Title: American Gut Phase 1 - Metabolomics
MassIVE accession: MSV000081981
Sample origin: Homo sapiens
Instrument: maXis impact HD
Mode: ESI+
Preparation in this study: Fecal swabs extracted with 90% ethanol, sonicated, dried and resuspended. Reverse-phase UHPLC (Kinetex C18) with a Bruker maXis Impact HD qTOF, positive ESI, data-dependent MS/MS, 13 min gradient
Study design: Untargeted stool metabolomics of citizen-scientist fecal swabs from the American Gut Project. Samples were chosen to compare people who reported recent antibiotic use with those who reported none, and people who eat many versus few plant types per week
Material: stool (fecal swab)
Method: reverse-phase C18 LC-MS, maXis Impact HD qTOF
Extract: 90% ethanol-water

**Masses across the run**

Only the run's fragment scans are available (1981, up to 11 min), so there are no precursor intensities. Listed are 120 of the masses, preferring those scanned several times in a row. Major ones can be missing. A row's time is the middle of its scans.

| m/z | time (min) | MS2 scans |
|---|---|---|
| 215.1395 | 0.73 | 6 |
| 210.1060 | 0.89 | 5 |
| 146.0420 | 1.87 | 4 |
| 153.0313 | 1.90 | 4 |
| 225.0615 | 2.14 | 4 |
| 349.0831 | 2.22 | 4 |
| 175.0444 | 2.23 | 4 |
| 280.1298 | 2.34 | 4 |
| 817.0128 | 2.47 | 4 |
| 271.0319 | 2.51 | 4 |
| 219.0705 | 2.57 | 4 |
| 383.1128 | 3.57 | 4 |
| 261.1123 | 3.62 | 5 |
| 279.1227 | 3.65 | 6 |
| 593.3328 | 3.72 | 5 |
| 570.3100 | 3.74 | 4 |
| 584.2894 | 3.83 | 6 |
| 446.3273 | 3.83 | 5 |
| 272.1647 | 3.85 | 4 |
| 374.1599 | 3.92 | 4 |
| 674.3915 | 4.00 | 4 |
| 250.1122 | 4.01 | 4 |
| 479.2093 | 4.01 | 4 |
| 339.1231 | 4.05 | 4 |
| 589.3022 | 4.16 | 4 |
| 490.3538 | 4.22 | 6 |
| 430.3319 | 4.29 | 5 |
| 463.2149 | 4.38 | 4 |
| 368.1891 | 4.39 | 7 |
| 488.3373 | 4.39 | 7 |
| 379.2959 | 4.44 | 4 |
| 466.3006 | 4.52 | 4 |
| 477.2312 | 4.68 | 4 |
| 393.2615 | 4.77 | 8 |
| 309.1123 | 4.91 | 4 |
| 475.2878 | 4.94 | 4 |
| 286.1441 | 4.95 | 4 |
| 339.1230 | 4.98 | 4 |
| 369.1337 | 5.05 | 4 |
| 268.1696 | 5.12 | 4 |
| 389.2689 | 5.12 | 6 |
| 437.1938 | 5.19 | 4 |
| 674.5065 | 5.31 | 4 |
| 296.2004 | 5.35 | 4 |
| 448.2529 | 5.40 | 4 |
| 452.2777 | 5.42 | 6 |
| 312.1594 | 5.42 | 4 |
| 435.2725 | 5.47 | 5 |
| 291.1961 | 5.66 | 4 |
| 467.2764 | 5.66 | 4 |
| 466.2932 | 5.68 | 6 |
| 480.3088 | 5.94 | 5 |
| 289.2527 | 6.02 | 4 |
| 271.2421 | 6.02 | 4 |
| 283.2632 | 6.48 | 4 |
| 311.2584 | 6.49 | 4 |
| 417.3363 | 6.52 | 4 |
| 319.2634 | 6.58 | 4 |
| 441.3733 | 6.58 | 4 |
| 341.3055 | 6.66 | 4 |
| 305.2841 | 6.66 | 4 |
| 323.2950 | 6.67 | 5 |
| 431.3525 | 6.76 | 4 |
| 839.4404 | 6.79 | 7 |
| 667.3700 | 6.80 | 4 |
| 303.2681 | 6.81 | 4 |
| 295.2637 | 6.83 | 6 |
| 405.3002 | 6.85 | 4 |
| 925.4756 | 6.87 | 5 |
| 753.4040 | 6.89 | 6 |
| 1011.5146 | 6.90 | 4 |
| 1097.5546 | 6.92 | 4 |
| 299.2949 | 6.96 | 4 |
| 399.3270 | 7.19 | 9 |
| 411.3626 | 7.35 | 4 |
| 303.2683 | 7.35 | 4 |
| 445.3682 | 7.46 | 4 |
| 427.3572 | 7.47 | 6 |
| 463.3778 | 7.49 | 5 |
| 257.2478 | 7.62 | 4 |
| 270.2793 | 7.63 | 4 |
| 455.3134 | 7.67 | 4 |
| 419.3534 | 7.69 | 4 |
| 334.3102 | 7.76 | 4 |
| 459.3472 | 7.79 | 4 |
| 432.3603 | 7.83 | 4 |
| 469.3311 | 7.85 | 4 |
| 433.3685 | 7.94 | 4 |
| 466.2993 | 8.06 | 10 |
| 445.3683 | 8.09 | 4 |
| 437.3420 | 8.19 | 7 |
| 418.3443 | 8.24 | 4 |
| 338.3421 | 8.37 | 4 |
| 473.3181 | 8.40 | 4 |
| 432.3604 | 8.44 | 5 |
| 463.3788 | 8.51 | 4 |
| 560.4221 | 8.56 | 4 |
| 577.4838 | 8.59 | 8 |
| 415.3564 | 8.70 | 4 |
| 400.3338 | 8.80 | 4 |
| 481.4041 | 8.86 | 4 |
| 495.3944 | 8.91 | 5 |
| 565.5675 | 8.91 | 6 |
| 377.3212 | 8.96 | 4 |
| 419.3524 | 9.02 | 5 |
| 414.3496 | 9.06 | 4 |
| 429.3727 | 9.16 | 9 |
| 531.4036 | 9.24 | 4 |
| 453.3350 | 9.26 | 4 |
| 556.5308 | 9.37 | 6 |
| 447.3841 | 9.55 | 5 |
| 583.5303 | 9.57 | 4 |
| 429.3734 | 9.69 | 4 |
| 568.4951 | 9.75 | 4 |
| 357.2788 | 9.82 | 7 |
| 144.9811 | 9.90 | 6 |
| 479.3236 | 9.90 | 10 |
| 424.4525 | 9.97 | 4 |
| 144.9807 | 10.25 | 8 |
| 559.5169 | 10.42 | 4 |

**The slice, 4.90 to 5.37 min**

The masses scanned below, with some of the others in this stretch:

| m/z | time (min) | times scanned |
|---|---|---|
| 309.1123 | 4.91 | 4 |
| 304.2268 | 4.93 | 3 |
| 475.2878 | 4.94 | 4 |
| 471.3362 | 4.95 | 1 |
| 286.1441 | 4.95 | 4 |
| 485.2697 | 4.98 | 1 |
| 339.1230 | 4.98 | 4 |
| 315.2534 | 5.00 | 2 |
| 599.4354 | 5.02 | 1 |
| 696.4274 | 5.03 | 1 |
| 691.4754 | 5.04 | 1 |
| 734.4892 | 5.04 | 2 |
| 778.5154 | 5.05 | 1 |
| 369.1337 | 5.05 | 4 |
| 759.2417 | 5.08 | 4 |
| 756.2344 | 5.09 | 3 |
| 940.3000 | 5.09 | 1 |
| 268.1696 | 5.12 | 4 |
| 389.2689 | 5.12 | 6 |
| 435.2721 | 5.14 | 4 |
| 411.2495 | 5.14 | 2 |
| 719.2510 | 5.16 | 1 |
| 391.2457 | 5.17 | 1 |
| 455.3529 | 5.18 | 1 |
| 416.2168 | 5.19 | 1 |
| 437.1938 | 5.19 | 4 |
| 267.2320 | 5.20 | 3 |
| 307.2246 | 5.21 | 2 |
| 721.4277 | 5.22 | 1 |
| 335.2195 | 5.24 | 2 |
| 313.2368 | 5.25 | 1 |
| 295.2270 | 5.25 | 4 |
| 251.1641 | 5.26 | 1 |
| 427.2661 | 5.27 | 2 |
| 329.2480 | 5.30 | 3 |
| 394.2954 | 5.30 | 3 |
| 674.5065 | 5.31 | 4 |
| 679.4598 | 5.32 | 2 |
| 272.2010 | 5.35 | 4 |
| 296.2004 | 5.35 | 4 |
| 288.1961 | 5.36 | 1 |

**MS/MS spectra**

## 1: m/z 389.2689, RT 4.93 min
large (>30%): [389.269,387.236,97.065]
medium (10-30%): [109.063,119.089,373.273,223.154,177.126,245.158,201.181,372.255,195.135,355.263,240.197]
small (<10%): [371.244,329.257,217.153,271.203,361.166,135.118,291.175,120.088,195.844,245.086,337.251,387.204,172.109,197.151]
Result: Ion formula probably C24H37O4+.

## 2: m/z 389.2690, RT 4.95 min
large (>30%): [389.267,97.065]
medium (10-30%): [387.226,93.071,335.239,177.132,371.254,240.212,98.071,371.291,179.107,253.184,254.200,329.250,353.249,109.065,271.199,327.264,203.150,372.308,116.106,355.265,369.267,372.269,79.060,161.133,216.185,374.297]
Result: The ion is C24H37O4+.

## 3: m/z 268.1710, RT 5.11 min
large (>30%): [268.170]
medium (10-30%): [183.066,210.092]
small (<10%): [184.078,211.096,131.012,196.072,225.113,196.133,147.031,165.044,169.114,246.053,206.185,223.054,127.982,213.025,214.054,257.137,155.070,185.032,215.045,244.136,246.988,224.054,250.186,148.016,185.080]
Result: The ion is C18H22NO+. A better scan would help confirm this.

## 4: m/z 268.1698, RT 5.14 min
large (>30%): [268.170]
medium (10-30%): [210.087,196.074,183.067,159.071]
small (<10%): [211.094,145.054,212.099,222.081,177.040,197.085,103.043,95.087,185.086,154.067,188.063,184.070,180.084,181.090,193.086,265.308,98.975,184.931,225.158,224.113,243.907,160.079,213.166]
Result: The ion is C18H22NO+. A better scan would help confirm this.

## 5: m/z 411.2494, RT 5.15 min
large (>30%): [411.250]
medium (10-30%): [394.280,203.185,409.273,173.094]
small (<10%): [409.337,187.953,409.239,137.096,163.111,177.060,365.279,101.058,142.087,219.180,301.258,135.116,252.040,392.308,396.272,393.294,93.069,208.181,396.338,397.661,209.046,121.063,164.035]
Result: Ion formula probably C24H36NaO4+. A better scan would help confirm this.

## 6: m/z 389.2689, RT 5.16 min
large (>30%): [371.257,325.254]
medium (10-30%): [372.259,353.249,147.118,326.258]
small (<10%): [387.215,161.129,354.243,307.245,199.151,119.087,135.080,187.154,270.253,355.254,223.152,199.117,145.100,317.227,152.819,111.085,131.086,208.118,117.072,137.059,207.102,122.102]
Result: The ion is C24H37O4+. A better scan would help confirm this.
Peaks: 135.080: C9H11O+; 147.118: C11H15+; 325.254: C23H33O+ loss of CH2O2 + H2O; 353.249: C24H33O2+ loss of 2 H2O; 371.257: C24H35O3+ loss of H2O
Structure candidates for C24H36O4 [M+H]+, most likely first: 3,12-Diketocholanic acid, CC(CCC(=O)O)C1CCC2C3CCC4CC(=O)CCC4(C)C3CC(=O)C12C 18%; 3,11-Dioxo-5beta-cholan-24-oic Acid, CC(CCC(=O)O)C1CCC2C3CCC4CC(=O)CCC4(C)C3C(=O)CC12C 8%; 9(11),(5beta)-Cholenic acid-3alpha-ol-12-one, CC(CCC(=O)O)C1CCC2C3CCC4CC(O)CCC4(C)C3=CC(=O)C12C 7%; none of these 67%

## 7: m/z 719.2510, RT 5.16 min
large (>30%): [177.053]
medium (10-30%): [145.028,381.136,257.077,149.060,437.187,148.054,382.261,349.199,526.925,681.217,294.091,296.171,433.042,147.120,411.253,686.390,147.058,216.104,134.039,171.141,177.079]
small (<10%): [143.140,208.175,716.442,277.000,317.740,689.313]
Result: Ion formula probably C33H44NaO16+.
Peaks: 145.028: C9H5O2+; 149.060: C9H9O2+; 177.053: C8H10NaO3+; 349.199: C18H30NaO5+; 433.042: C19H13O12+; 437.187: C15H33O14+

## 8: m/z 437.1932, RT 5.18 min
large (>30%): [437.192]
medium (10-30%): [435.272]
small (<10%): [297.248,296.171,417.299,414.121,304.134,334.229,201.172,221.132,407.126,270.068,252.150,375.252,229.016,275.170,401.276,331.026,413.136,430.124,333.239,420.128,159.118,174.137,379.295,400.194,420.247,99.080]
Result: Ion formula probably C24H30NaO6+. A better scan would help confirm this.

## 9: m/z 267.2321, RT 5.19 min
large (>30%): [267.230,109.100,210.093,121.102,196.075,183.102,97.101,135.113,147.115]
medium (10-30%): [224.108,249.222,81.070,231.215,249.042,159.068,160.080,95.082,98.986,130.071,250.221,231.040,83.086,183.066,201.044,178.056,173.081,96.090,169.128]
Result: Ion formula probably C17H31O2+. Much of the strong signal is not assigned to this ion.

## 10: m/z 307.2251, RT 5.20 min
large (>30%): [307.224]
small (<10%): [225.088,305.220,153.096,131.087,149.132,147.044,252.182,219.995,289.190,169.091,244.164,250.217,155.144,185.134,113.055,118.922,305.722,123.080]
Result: The ion is C17H32NaO3+. Another ion of the same compound would help confirm this.

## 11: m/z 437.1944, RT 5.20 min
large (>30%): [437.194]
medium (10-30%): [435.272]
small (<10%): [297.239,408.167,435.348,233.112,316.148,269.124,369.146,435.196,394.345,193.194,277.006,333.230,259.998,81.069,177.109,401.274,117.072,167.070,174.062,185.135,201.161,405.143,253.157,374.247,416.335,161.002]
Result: Ion formula probably C24H30NaO6+. A better scan would help confirm this.

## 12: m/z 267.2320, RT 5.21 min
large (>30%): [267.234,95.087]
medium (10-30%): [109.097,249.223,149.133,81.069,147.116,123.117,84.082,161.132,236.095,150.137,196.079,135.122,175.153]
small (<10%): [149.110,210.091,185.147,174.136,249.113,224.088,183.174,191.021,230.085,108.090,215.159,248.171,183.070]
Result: Mass differences fit H2O to 249.223. Small ions: 149.133 C11H17+, 123.117 C9H15+.

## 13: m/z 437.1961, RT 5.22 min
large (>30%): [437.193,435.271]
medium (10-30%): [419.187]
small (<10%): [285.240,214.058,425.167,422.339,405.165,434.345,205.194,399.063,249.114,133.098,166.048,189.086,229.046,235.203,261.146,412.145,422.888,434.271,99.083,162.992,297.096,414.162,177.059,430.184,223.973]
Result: Ion formula probably C24H30NaO6+. A better scan would help confirm this.

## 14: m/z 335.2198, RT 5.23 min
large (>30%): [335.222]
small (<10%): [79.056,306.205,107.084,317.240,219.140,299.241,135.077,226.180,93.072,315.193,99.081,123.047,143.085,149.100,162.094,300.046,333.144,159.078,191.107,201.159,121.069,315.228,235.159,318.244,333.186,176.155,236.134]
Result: Ion formula probably C18H32NaO4+. A better scan would help confirm this.

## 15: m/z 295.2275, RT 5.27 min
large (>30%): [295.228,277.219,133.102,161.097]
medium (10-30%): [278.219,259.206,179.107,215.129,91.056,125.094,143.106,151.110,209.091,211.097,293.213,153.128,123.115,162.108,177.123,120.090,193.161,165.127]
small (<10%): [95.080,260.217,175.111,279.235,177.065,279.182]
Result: Ion formula probably C18H31O3+.

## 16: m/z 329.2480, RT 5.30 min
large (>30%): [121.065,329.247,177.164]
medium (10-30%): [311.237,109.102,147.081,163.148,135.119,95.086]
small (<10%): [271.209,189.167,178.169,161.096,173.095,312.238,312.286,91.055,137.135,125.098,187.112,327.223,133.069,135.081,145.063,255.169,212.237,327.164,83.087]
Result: C22H33O2+; most likely C22H32O2 as [M+H]+. No structure assigned. Class: Steroids and steroid derivatives.
Peaks: 91.055: C7H7+; 95.086: C7H11+; 109.102: C8H13+; 121.065: C8H9O+; 135.081: C9H11O+ loss of C13H22O; 147.081: C10H11O+ loss of C12H22O; 161.096: C11H13O+ loss of C11H20O; 163.148: C12H19+ loss of C10H14O2; 177.164: C13H21+ loss of C9H12O2; 187.112: C13H15O+ loss of C9H18O; 311.237: C22H31O+ loss of H2O; 329.247: precursor
Structure candidates for C22H32O2 [M+H]+, most likely first: CC(CO)C1CCC2C3CCC4=CC(=O)C=CC4(C)C3CCC12C 17%; CCCC1(O)CCC2C3CCc4cc(OC)ccc4C3CCC21C 10%; CCC1(C)CC(O)C2(C)CCC3c4ccc(OC)cc4CCC3C12 3%; none of these 70%

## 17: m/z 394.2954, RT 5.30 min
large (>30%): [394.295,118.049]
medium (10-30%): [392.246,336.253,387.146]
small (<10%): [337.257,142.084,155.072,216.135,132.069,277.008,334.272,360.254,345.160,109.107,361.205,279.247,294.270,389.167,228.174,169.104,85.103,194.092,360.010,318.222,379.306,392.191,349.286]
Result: Ion formula probably C23H40NO4+.

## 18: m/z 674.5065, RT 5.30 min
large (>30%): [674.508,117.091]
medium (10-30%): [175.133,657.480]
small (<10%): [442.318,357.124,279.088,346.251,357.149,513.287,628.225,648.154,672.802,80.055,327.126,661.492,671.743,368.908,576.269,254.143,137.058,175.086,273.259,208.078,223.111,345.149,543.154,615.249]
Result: Ion formula probably C33H72NO12+. A better scan would help confirm this.

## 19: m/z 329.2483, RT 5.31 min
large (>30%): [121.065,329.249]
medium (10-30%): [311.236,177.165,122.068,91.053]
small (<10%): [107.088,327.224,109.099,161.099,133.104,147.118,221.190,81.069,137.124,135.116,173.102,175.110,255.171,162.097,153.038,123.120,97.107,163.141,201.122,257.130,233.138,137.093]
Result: Ion formula probably C22H33O2+.
Peaks: 81.069: C6H9+; 121.065: C8H9O+; 135.116: C10H15+ loss of C12H18O2; 147.118: C11H15+ loss of C11H18O2; 177.165: C13H21+ loss of C9H12O2; 221.190: C15H25O+ loss of C7H8O; 311.236: C22H31O+ loss of H2O; 329.249: precursor
Structure candidates for C22H32O2 [M+H]+, most likely first: COc1ccc(CC=C(C)CCC=C(C)CCC2OC2(C)C)cc1 7%; CC12C=CC(=O)C=C1CCC1C2CCC2(C)C(CCCO)CCC12 6%; COc1ccccc1CC=C(C)CCC=C(C)CCC1OC1(C)C 5%; none of these 82%

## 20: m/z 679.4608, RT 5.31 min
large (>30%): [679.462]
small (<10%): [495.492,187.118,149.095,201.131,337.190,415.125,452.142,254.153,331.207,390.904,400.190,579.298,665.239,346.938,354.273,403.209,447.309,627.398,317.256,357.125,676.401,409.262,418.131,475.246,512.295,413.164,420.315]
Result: Ion formula probably C33H68NaO12+. Another ion of the same compound would help confirm this.

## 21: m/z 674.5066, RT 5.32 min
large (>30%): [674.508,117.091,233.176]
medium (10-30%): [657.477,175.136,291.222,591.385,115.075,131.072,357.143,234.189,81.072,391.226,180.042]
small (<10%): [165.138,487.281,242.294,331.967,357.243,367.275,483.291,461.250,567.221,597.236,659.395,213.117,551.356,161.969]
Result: Ion formula probably C33H72NO12+. A better scan would help confirm this.

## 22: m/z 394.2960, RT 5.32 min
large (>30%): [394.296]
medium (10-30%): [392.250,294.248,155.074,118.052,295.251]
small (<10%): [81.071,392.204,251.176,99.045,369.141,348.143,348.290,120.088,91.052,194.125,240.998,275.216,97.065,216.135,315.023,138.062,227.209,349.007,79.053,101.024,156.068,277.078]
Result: Ion formula probably C23H40NO4+. A better scan would help confirm this.

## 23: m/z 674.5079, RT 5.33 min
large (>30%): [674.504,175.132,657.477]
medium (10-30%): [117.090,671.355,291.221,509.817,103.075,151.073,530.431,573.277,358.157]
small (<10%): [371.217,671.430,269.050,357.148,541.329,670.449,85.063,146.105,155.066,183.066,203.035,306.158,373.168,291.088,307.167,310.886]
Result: Ion formula probably C33H72NO12+. A better scan would help confirm this.

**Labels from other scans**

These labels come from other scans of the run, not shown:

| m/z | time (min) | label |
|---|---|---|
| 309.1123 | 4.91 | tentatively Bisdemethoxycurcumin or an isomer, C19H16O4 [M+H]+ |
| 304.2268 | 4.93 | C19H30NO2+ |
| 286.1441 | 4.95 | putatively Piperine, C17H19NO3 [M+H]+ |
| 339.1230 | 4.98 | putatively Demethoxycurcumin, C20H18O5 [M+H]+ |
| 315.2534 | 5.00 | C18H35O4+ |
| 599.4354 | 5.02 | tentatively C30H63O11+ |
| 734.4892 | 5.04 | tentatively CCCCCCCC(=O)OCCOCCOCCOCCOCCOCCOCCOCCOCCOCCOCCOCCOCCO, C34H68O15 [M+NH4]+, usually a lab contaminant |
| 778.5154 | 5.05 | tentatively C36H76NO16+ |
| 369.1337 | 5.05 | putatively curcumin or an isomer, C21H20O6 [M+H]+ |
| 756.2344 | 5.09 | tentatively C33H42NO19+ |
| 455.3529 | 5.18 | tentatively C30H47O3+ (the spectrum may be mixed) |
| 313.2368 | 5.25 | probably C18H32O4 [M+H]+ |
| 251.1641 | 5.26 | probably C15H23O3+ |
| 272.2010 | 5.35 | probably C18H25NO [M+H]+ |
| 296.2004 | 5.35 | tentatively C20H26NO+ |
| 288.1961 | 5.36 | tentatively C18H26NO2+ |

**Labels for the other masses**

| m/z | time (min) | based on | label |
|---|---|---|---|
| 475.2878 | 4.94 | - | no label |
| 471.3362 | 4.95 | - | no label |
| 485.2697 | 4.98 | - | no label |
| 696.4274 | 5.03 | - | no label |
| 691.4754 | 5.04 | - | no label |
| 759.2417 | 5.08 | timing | probably [2M+Na]+ of the molecule that gives 369.1337 (putatively curcumin or an isomer) |
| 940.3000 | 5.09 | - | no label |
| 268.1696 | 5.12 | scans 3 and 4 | probably C18H22NO+ |
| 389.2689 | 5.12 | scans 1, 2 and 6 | tentatively C24H37O4+ |
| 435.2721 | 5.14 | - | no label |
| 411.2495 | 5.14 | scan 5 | tentatively C24H36NaO4+ |
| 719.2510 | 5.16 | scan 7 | tentatively C33H44NaO16+ |
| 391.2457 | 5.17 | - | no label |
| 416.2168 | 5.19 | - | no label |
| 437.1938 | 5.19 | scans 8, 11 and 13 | tentatively C24H30NaO6+ |
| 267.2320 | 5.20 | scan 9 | tentatively C17H31O2+ (the spectrum may be mixed) |
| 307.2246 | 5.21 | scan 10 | probably C17H32NaO3+ |
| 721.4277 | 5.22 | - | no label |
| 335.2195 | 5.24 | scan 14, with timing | probably [M+Na]+ of the molecule that gives 313.2368 (C18H32O4) |
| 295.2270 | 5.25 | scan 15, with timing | probably [M+H-H2O]+ of the molecule that gives 313.2368 (C18H32O4) |
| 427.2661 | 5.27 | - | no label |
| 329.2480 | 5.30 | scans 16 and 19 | probably C22H32O2 [M+H]+ |
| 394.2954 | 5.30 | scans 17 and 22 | tentatively C23H40NO4+ |
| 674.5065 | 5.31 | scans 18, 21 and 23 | tentatively C33H72NO12+ |
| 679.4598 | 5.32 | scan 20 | tentatively C33H68NaO12+ |

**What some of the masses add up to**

- At 5.05 min, 2 masses probably come from one molecule, putatively curcumin or an isomer (C21H20O6): 369.1337 [M+H]+ and 759.2417 [2M+Na]+.
- At 5.25 min, 3 masses probably come from one molecule, C18H32O4: 313.2368 [M+H]+, 335.2195 [M+Na]+ and 295.2270 [M+H-H2O]+.